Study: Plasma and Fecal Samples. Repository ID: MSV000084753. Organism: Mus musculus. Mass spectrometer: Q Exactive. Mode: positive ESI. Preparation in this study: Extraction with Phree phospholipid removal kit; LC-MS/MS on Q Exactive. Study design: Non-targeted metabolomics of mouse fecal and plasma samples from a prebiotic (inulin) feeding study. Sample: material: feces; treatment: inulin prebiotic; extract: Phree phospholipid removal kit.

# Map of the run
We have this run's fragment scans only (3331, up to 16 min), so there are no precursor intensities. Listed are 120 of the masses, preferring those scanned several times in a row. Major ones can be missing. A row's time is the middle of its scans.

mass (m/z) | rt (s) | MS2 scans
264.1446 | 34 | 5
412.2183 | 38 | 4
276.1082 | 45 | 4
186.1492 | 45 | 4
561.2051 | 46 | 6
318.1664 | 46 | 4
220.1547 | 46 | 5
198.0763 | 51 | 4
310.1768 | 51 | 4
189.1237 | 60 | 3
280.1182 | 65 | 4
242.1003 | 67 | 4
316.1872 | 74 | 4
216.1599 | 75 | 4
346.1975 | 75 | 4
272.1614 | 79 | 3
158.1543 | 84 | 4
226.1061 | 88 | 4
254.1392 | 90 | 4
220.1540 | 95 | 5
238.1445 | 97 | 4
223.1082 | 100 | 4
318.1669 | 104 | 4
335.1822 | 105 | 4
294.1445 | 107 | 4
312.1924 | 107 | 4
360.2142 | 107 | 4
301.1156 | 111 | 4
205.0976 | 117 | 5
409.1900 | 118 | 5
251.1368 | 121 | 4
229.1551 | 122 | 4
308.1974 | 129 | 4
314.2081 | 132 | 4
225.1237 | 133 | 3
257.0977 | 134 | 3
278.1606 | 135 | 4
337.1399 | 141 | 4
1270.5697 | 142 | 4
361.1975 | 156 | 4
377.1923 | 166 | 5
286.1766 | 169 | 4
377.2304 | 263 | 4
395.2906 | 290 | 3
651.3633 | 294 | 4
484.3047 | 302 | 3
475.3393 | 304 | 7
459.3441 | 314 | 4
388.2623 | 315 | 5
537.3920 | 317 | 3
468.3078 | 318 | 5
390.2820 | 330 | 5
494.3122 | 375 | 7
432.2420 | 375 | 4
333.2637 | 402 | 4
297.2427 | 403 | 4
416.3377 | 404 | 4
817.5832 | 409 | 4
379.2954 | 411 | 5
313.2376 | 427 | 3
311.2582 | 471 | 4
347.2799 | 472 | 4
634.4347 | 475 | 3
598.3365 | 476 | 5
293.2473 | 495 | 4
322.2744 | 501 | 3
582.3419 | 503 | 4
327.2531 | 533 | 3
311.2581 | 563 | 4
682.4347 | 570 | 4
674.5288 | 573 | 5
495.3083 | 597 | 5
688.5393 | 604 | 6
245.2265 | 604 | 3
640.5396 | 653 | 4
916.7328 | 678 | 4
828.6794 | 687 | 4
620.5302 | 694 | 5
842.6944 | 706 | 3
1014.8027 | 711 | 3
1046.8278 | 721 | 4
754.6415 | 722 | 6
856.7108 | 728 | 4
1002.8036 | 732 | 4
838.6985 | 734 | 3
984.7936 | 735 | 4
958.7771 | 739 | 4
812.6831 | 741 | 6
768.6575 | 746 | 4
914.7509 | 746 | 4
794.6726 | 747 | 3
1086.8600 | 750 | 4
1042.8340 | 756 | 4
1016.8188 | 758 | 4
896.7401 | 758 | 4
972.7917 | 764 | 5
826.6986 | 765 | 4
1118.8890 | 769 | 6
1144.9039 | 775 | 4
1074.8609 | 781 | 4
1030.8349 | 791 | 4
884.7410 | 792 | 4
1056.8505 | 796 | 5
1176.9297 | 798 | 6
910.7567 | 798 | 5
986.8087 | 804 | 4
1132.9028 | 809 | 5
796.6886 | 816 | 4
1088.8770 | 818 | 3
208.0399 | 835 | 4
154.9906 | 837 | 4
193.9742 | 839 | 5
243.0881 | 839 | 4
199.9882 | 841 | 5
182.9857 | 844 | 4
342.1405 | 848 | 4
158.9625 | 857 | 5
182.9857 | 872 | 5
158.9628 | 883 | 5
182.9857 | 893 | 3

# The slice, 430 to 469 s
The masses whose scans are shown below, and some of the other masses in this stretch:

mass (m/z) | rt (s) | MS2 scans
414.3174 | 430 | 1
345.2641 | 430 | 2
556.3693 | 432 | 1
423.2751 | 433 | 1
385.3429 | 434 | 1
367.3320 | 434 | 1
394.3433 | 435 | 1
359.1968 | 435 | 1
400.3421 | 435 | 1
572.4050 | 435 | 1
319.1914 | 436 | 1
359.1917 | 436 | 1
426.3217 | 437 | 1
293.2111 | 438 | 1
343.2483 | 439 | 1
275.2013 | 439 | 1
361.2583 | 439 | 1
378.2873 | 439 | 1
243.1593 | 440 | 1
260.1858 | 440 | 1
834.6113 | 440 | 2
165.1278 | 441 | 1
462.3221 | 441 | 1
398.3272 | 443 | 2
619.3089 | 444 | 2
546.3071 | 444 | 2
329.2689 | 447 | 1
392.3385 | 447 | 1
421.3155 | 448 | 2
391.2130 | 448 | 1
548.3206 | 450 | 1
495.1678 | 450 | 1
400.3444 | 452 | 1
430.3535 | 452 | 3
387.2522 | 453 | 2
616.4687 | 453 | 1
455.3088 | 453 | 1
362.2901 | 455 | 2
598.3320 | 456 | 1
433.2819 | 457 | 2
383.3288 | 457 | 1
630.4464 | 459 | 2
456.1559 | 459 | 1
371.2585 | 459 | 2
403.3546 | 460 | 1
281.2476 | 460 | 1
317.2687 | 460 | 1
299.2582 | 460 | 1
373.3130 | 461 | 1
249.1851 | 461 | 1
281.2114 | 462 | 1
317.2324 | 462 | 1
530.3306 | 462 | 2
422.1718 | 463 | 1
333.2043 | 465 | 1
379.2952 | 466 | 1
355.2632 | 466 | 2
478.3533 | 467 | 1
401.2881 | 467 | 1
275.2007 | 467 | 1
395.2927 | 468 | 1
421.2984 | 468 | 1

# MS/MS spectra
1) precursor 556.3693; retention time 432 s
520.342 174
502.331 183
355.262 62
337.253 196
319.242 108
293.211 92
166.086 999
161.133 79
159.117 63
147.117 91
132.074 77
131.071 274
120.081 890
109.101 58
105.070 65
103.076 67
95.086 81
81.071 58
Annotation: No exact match. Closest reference: Met-bMCA, CSCCC(NC(=O)CCC(C)C1CCC2C3C(O)C(O)C4CC(O)CCC4(C)C3CCC12C)C(=O)O ([M+H]+ 540.3353), shifted by +16.0313 (+CH4). So [M+H]+ of C30H53NO6S. The formula is firmer than the structure.
Peak formulas, by exact mass: 166.086 C9H12NO2+; 161.133 C12H17+; 159.117 C12H15+; 147.117 C11H15+; 120.081 C8H10N+; 109.101 C8H13+; 105.070 C8H9+; 95.086 C7H11+; 81.071 C6H9+

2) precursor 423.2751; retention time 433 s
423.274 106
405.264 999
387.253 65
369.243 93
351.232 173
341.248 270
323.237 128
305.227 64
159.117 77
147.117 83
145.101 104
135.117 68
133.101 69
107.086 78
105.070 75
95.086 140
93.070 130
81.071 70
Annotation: Ion C24H39O6+, likely [M+H]+ of C24H38O6; structure open. Confidence 0.94.
Peak formulas, by exact mass: 423.274 precursor; 405.264 C24H37O5+ (H2O lost); 387.253 C24H35O4+ (2 H2O lost); 369.243 C24H33O3+ (3 H2O lost); 351.232 C24H31O2+; 341.248 C23H33O2+; 323.237 C23H31O+; 305.227 C23H29+; 159.117 C12H15+; 147.117 C11H15+; 145.101 C11H13+; 135.117 C10H15+; 133.101 C10H13+; 107.086 C8H11+; 105.070 C8H9+; 95.086 C7H11+; 93.070 C7H9+; 81.071 C6H9+

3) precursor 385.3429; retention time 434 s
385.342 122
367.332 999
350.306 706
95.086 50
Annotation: Ion C22H45N2O3+, likely [M+H]+ of C22H44N2O3; structure open. Confidence 0.97.
Peak formulas, by exact mass: 385.342 precursor; 367.332 C22H43N2O2+ (H2O lost); 350.306 C22H40NO2+ (H2O + NH3 lost); 95.086 C7H11+

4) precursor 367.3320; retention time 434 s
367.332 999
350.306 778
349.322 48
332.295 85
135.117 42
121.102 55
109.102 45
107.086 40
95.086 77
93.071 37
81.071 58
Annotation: Comes out with scan 3, and together they fit one molecule, C22H44N2O3, as [M+H]+ there and [M+H-H2O]+ here. That would make the ion C22H43N2O2+.
Peak formulas, by exact mass: 367.332 precursor; 350.306 C22H40NO2+ (NH3 lost); 349.322 C22H41N2O+ (H2O lost); 332.295 C22H38NO+ (H2O + NH3 lost); 135.117 C10H15+; 121.102 C9H13+; 109.102 C8H13+; 107.086 C8H11+; 95.086 C7H11+; 93.071 C7H9+; 81.071 C6H9+

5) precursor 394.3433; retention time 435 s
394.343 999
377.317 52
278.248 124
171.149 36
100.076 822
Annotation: Ion C23H44N3O2+, likely [M+H]+ of C23H43N3O2; structure open. Confidence 0.97.
Possible structures for C23H43N3O2 [M+H]+ (probability): CCCCCC=CCC=CCCCC(=O)NCCCCNCCCNC(C)=O (in silico): 0.15; other: 0.85
Peak formulas, by exact mass: 394.343 precursor; 377.317 C23H41N2O2+ (NH3 lost); 278.248 C18H32NO+; 171.149 C9H19N2O+; 100.076 C5H10NO+

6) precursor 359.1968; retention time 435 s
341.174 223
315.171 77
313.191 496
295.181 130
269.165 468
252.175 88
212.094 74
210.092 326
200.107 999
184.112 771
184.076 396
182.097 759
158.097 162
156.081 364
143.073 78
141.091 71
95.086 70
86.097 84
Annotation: C20H27N2O4+ fits the precursor's mass; [M+H]+ of C20H26N2O4. Structure not assigned.
Peak formulas, by exact mass: 315.171 C18H23N2O3+ (C2H4O lost); 313.191 C19H25N2O2+ (CH2O2 lost); 295.181 C19H23N2O+ (CH2O2 + H2O lost); 269.165 C17H21N2O+ (C3H6O3 lost); 252.175 C18H22N+; 210.092 C14H12NO+; 200.107 C13H14NO+; 184.112 C13H14N+; 184.076 C12H10NO+; 182.097 C13H12N+; 158.097 C11H12N+; 156.081 C11H10N+; 141.091 C8H13O2+; 95.086 C7H11+; 86.097 C5H12N+

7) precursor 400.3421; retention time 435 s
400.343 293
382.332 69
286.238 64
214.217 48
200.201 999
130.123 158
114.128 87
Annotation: Ion formula C23H46NO4+; adduct and structure open. Confidence 0.98.
Peak formulas, by exact mass: 400.343 precursor; 382.332 C23H44NO3+ (H2O lost); 286.238 C16H32NO3+; 214.217 C13H28NO+; 200.201 C12H26NO+; 130.123 C7H16NO+; 114.128 C7H16N+

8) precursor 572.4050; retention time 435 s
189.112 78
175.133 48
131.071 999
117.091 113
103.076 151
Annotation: Ion C27H58NO11+, likely [M+NH4]+ of C27H54O11; structure open. Confidence 0.98. Class: Organooxygen compounds.
Possible structures for C27H54O11 [M+NH4]+ (probability): CC(O)COC(C)COC(C)COC(C)COC(C)COC(C)COC(C)COC(C)COC(C)C(=O)O (in silico): 0.21; CC(O)COC(C)COC(C)COC(C)C(=O)OC(C)COC(C)COC(C)COC(C)COC(C)CO: 0.06; CC(O)COC(C)COC(C)COC(C)COC(C)COC(C)COC(C)COC(C)COCCC(=O)O: 0.04; other: 0.69
Peak formulas, by exact mass: 189.112 C9H17O4+; 175.133 C9H19O3+; 131.071 C6H11O3+; 117.091 C6H13O2+; 103.076 C5H11O2+

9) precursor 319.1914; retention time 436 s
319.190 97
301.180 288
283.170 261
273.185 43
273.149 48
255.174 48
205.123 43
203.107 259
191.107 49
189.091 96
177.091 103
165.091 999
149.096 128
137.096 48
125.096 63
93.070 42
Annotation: Ion formula C19H27O4+; adduct and structure open. Confidence 1.00.
Peak formulas, by exact mass: 319.190 precursor; 301.180 C19H25O3+ (H2O lost); 283.170 C19H23O2+ (2 H2O lost); 273.185 C18H25O2+ (CH2O2 lost); 273.149 C17H21O3+ (C2H6O lost); 255.174 C18H23O+ (CH2O2 + H2O lost); 205.123 C13H17O2+; 203.107 C13H15O2+; 191.107 C12H15O2+; 189.091 C12H13O2+; 177.091 C11H13O2+; 165.091 C10H13O2+; 149.096 C10H13O+; 137.096 C9H13O+; 125.096 C8H13O+; 93.070 C7H9+

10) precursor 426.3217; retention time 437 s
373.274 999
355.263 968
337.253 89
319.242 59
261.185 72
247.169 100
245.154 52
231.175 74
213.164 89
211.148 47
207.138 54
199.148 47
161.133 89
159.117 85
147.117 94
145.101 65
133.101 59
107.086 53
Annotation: Neutral formula C24H40O5 ([M+NH4]+); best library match cholic acid, SMILES CC(CCC(=O)O)C1CCC2C3C(O)CC4CC(O)CCC4(C)C3CC(O)C12C.
Peak formulas, by exact mass: 373.274 C24H37O3+ (2 H2O + NH3 lost); 355.263 C24H35O2+; 337.253 C24H33O+; 213.164 C16H21+; 211.148 C16H19+; 199.148 C15H19+; 161.133 C12H17+; 159.117 C12H15+; 147.117 C11H15+; 145.101 C11H13+; 133.101 C10H13+; 107.086 C8H11+

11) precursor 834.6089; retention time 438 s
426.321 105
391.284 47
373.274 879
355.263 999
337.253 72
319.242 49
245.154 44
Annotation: Appears at about the same time as scan 10, and together they fit one molecule, C24H40O5, as [M+NH4]+ there and [2M+NH4]+ here. That would make the ion C48H84NO10+.
Peak formulas, by exact mass: 426.321 C24H44NO5+; 391.284 C24H39O4+; 373.274 C24H37O3+; 355.263 C24H35O2+; 337.253 C24H33O+; 319.242 C24H31+; 245.154 C16H21O2+

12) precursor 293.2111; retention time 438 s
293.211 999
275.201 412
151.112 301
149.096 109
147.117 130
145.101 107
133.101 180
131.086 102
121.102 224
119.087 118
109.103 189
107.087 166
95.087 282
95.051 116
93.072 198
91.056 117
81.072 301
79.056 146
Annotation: Ion formula C18H29O3+; adduct and structure open. A better scan would help confirm this. Confidence 0.97.
Peak formulas, by exact mass: 293.211 precursor; 275.201 C18H27O2+ (H2O lost); 151.112 C10H15O+; 149.096 C10H13O+; 147.117 C11H15+; 145.101 C11H13+; 133.101 C10H13+; 131.086 C10H11+; 121.102 C9H13+

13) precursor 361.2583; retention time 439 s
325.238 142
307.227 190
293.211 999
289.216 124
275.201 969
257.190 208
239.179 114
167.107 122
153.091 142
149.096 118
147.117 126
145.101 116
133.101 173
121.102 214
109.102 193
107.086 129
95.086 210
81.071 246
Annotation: Ion C19H37O6+, likely [M+H]+ of C19H36O6; structure open. Confidence 0.95.
Peak formulas, by exact mass: 325.238 C19H33O4+ (2 H2O lost); 307.227 C19H31O3+ (3 H2O lost); 293.211 C18H29O3+; 289.216 C19H29O2+; 275.201 C18H27O2+; 257.190 C18H25O+; 167.107 C10H15O2+; 153.091 C9H13O2+; 149.096 C10H13O+; 147.117 C11H15+; 145.101 C11H13+; 133.101 C10H13+; 121.102 C9H13+; 109.102 C8H13+; 107.086 C8H11+; 95.086 C7H11+; 81.071 C6H9+

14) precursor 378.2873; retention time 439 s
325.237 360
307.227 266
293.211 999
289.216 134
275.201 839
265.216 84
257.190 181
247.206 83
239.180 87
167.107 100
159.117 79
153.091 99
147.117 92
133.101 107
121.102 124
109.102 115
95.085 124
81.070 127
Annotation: Ion C19H40NO6+, likely [M+NH4]+ of C19H36O6; structure open. Confidence 0.98. Class: Fatty Acyls.
Peak formulas, by exact mass: 325.237 C19H33O4+ (2 H2O + NH3 lost); 307.227 C19H31O3+; 293.211 C18H29O3+; 289.216 C19H29O2+; 275.201 C18H27O2+; 265.216 C17H29O2+; 247.206 C17H27O+; 167.107 C10H15O2+; 159.117 C12H15+; 153.091 C9H13O2+; 147.117 C11H15+; 133.101 C10H13+; 121.102 C9H13+; 109.102 C8H13+; 95.085 C7H11+; 81.070 C6H9+

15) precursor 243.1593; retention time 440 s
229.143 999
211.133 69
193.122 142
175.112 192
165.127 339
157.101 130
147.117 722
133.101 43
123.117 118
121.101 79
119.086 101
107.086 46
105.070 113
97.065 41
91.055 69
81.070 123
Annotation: Ion formula C13H23O4+; adduct and structure open. Confidence 1.00.
Peak formulas, by exact mass: 229.143 C12H21O4+ (CH2 lost); 211.133 C12H19O3+ (CH4O lost); 193.122 C12H17O2+; 175.112 C12H15O+; 165.127 C11H17O+ (C2H6O3 lost); 157.101 C12H13+; 147.117 C11H15+; 133.101 C10H13+; 123.117 C9H15+; 121.101 C9H13+; 119.086 C9H11+; 107.086 C8H11+; 105.070 C8H9+; 97.065 C6H9O+; 91.055 C7H7+; 81.070 C6H9+

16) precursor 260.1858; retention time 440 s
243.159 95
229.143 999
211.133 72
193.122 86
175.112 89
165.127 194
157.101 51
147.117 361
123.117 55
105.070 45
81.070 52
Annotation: Ion formula C13H26NO4+; adduct and structure open. Confidence 1.00.
Peak formulas, by exact mass: 243.159 C13H23O4+ (NH3 lost); 229.143 C12H21O4+ (CH5N lost); 211.133 C12H19O3+; 193.122 C12H17O2+; 175.112 C12H15O+; 165.127 C11H17O+; 157.101 C12H13+; 147.117 C11H15+; 123.117 C9H15+; 105.070 C8H9+; 81.070 C6H9+

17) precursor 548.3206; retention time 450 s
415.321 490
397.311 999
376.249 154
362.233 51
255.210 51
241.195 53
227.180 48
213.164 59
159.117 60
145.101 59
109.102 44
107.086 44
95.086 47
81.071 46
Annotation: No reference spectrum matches. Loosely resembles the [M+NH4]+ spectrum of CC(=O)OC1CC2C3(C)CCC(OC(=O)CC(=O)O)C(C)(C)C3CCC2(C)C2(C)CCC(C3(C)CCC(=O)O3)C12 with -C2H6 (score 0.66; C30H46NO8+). Ranked ion formulas (unconfirmed): C30H46NO8+ 0.33. Small ions: 159.117 C12H15+, 145.101 C11H13+.

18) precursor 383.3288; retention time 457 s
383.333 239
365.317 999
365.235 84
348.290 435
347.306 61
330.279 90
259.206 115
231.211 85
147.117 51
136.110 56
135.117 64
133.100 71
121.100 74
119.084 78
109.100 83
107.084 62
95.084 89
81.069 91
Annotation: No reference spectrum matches. Ranked ion formulas (unconfirmed): C22H43N2O3+ 0.46. Small ions: 147.117 C11H15+, 135.117 C10H15+.

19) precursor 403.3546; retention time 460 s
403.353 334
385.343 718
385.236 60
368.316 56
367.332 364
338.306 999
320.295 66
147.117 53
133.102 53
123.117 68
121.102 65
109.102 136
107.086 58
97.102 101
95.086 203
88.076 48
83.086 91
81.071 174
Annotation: Ion C22H47N2O4+, likely [M+H]+ of C22H46N2O4; structure open. Confidence 0.82.
Peak formulas, by exact mass: 403.353 precursor; 385.343 C22H45N2O3+ (H2O lost); 368.316 C22H42NO3+ (H2O + NH3 lost); 367.332 C22H43N2O2+ (2 H2O lost); 338.306 C21H40NO2+; 320.295 C21H38NO+; 147.117 C11H15+; 133.102 C10H13+; 123.117 C9H15+; 121.102 C9H13+; 109.102 C8H13+; 107.086 C8H11+; 97.102 C7H13+; 95.086 C7H11+; 88.076 C4H10NO+; 83.086 C6H11+; 81.071 C6H9+

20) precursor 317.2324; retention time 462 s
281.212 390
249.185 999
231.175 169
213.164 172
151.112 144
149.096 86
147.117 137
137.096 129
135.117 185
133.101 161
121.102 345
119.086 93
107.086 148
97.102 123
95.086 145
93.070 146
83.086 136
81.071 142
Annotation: Ion C17H33O5+, likely [M+H]+ of C17H32O5; structure open. Confidence 0.98.
Peak formulas, by exact mass: 281.212 C17H29O3+ (2 H2O lost); 249.185 C16H25O2+; 231.175 C16H23O+; 213.164 C16H21+; 151.112 C10H15O+; 149.096 C10H13O+; 147.117 C11H15+; 137.096 C9H13O+; 135.117 C10H15+; 133.101 C10H13+; 121.102 C9H13+; 119.086 C9H11+; 107.086 C8H11+; 97.102 C7H13+; 95.086 C7H11+; 93.070 C7H9+; 83.086 C6H11+; 81.071 C6H9+

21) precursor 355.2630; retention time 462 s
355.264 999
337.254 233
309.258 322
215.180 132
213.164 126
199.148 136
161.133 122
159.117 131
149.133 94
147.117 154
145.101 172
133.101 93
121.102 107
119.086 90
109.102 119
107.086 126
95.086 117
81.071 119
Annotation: Ion formula C24H35O2+; adduct and structure open. Confidence 1.00.
Peak formulas, by exact mass: 355.264 precursor; 337.254 C24H33O+ (H2O lost); 309.258 C23H33+ (CH2O2 lost); 215.180 C16H23+; 213.164 C16H21+; 199.148 C15H19+; 161.133 C12H17+; 159.117 C12H15+; 149.133 C11H17+; 147.117 C11H15+; 145.101 C11H13+; 133.101 C10H13+; 121.102 C9H13+; 119.086 C9H11+; 109.102 C8H13+; 107.086 C8H11+; 95.086 C7H11+; 81.071 C6H9+

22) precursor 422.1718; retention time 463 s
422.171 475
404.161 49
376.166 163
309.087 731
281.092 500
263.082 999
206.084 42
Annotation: Ion C23H24N3O5+, likely [M+H]+ of C23H23N3O5; structure open. Confidence 0.88.
Possible structures for C23H23N3O5 [M+H]+ (probability): CC(C)CC(NC(=O)c1cc2c([nH]c3ccccc32)c(-c2ccc(CO)o2)n1)C(=O)O (in silico): 0.11; CCC(C)C(NC(=O)c1cc2c([nH]c3ccccc32)c(-c2ccc(CO)o2)n1)C(=O)O (in silico): 0.08; other: 0.81
Peak formulas, by exact mass: 422.171 precursor; 404.161 C23H22N3O4+ (H2O lost); 376.166 C22H22N3O3+ (CH2O2 lost); 309.087 C17H13N2O4+; 281.092 C16H13N2O3+; 263.082 C16H11N2O2+

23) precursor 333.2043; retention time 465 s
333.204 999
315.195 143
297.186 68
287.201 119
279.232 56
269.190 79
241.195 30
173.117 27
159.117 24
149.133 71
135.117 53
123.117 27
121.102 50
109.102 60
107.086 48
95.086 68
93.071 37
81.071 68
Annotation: Formula C20H28O4, ion [M+H]+. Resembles pinusolidic acid (C=C1CCC2C(C)(C(=O)O)CCCC2(C)C1CCC1=CCOC1=O) but not peak for peak; possibly an isomer.
Peak formulas, by exact mass: 333.204 precursor; 315.195 C20H27O3+ (H2O lost); 297.186 C20H25O2+ (2 H2O lost); 287.201 C19H27O2+ (CH2O2 lost); 269.190 C19H25O+ (CH2O2 + H2O lost); 159.117 C12H15+; 149.133 C11H17+; 135.117 C10H15+; 123.117 C9H15+; 121.102 C9H13+; 109.102 C8H13+; 107.086 C8H11+; 95.086 C7H11+; 93.071 C7H9+; 81.071 C6H9+

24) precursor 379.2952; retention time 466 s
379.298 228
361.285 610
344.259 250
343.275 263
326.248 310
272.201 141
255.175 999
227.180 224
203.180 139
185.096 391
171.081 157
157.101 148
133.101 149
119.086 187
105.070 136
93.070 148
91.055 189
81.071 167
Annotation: Ion C22H39N2O3+, likely [M+H]+ of C22H38N2O3; structure open. Confidence 0.85.
Peak formulas, by exact mass: 379.298 precursor; 361.285 C22H37N2O2+ (H2O lost); 344.259 C22H34NO2+ (H2O + NH3 lost); 343.275 C22H35N2O+ (2 H2O lost); 326.248 C22H32NO+ (2 H2O + NH3 lost); 203.180 C15H23+; 185.096 C13H13O+; 171.081 C12H11O+; 157.101 C12H13+; 133.101 C10H13+; 119.086 C9H11+; 105.070 C8H9+; 93.070 C7H9+; 91.055 C7H7+; 81.071 C6H9+

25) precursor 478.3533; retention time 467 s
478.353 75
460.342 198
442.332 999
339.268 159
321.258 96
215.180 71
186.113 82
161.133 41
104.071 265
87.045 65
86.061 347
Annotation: Ion C28H48NO5+, likely [M+H]+ of C28H47NO5; structure open. Confidence 0.95. Class: Steroids and steroid derivatives.
Possible structures for C28H47NO5 [M+H]+ (probability): CC(CCC(=O)NCCCC(=O)O)C1CCC2C3CCC4CC(O)CCC4(C)C3CC(O)C12C (in silico): 0.12; other: 0.88
Peak formulas, by exact mass: 478.353 precursor; 460.342 C28H46NO4+ (H2O lost); 442.332 C28H44NO3+ (2 H2O lost); 215.180 C16H23+; 186.113 C9H16NO3+; 161.133 C12H17+; 104.071 C4H10NO2+; 87.045 C4H7O2+; 86.061 C4H8NO+

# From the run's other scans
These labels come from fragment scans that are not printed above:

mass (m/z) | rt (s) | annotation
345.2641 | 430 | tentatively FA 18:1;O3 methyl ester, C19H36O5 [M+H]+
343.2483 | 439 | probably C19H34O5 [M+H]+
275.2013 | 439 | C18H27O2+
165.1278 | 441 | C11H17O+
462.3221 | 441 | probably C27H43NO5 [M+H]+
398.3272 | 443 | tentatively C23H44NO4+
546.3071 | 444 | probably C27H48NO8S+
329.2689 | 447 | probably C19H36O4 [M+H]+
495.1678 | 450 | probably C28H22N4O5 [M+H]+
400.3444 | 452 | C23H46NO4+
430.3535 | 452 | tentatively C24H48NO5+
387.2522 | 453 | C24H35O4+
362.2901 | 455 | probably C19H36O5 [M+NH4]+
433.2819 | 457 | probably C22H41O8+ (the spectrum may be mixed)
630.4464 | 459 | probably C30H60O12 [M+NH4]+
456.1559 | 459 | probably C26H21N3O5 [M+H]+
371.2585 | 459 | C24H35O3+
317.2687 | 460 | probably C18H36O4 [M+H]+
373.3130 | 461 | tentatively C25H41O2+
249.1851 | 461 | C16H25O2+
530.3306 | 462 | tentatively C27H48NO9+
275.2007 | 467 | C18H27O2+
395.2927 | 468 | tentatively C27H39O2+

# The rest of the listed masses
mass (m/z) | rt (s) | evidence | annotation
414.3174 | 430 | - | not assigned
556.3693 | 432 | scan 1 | probably C30H53NO6S [M+H]+
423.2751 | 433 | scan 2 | probably C24H38O6 [M+H]+
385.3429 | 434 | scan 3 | probably C22H44N2O3 [M+H]+
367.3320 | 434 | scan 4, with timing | probably [M+H-H2O]+ of the molecule that gives 385.3429 (C22H44N2O3)
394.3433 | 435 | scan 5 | probably C23H43N3O2 [M+H]+
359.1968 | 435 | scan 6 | probably C20H26N2O4 [M+H]+
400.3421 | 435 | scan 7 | C23H46NO4+
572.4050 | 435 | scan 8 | probably C27H54O11 [M+NH4]+
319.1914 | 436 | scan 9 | C19H27O4+
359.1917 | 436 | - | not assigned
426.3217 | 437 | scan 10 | putatively cholic acid, C24H40O5 [M+NH4]+
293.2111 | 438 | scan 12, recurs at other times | probably C18H29O3+ (perhaps background, or a peak's tail)
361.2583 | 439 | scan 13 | probably C19H36O6 [M+H]+
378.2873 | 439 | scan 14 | probably C19H36O6 [M+NH4]+
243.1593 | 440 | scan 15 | C13H23O4+
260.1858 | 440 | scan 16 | C13H26NO4+
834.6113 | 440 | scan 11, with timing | probably [2M+NH4]+ of the molecule that gives 426.3217 (putatively cholic acid)
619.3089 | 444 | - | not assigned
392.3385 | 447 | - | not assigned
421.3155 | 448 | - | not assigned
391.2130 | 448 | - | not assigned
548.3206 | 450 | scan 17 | not assigned
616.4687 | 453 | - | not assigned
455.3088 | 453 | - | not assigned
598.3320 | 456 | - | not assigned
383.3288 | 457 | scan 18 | not assigned
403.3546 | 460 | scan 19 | probably C22H46N2O4 [M+H]+
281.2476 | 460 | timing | probably [M+H-2H2O]+ of the molecule that gives 317.2687 (C18H36O4)
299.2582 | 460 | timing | probably [M+H-H2O]+ of the molecule that gives 317.2687 (C18H36O4)
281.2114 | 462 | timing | probably [M+H-2H2O]+ of the molecule that gives 317.2324 (C17H32O5)
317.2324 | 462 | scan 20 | probably C17H32O5 [M+H]+
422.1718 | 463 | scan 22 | probably C23H23N3O5 [M+H]+
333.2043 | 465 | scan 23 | tentatively pinusolidic acid or an isomer, C20H28O4 [M+H]+
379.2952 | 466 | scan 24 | probably C22H38N2O3 [M+H]+
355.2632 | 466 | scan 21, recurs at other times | C24H35O2+ (perhaps background, or a peak's tail)
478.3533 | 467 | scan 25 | probably C28H47NO5 [M+H]+
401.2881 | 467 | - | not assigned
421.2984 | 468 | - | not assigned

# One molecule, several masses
- At 434 s, 2 masses probably come from one molecule, C22H44N2O3: 385.3429 [M+H]+ and 367.3320 [M+H-H2O]+.
- At 437 s, 2 masses probably come from one molecule, putatively cholic acid (C24H40O5): 426.3217 [M+NH4]+ and 834.6113 [2M+NH4]+.
- At 460 s, 3 masses probably come from one molecule, C18H36O4: 317.2687 [M+H]+, 299.2582 [M+H-H2O]+ and 281.2476 [M+H-2H2O]+.
- At 462 s, 2 masses probably come from one molecule, C17H32O5: 317.2324 [M+H]+ and 281.2114 [M+H-2H2O]+.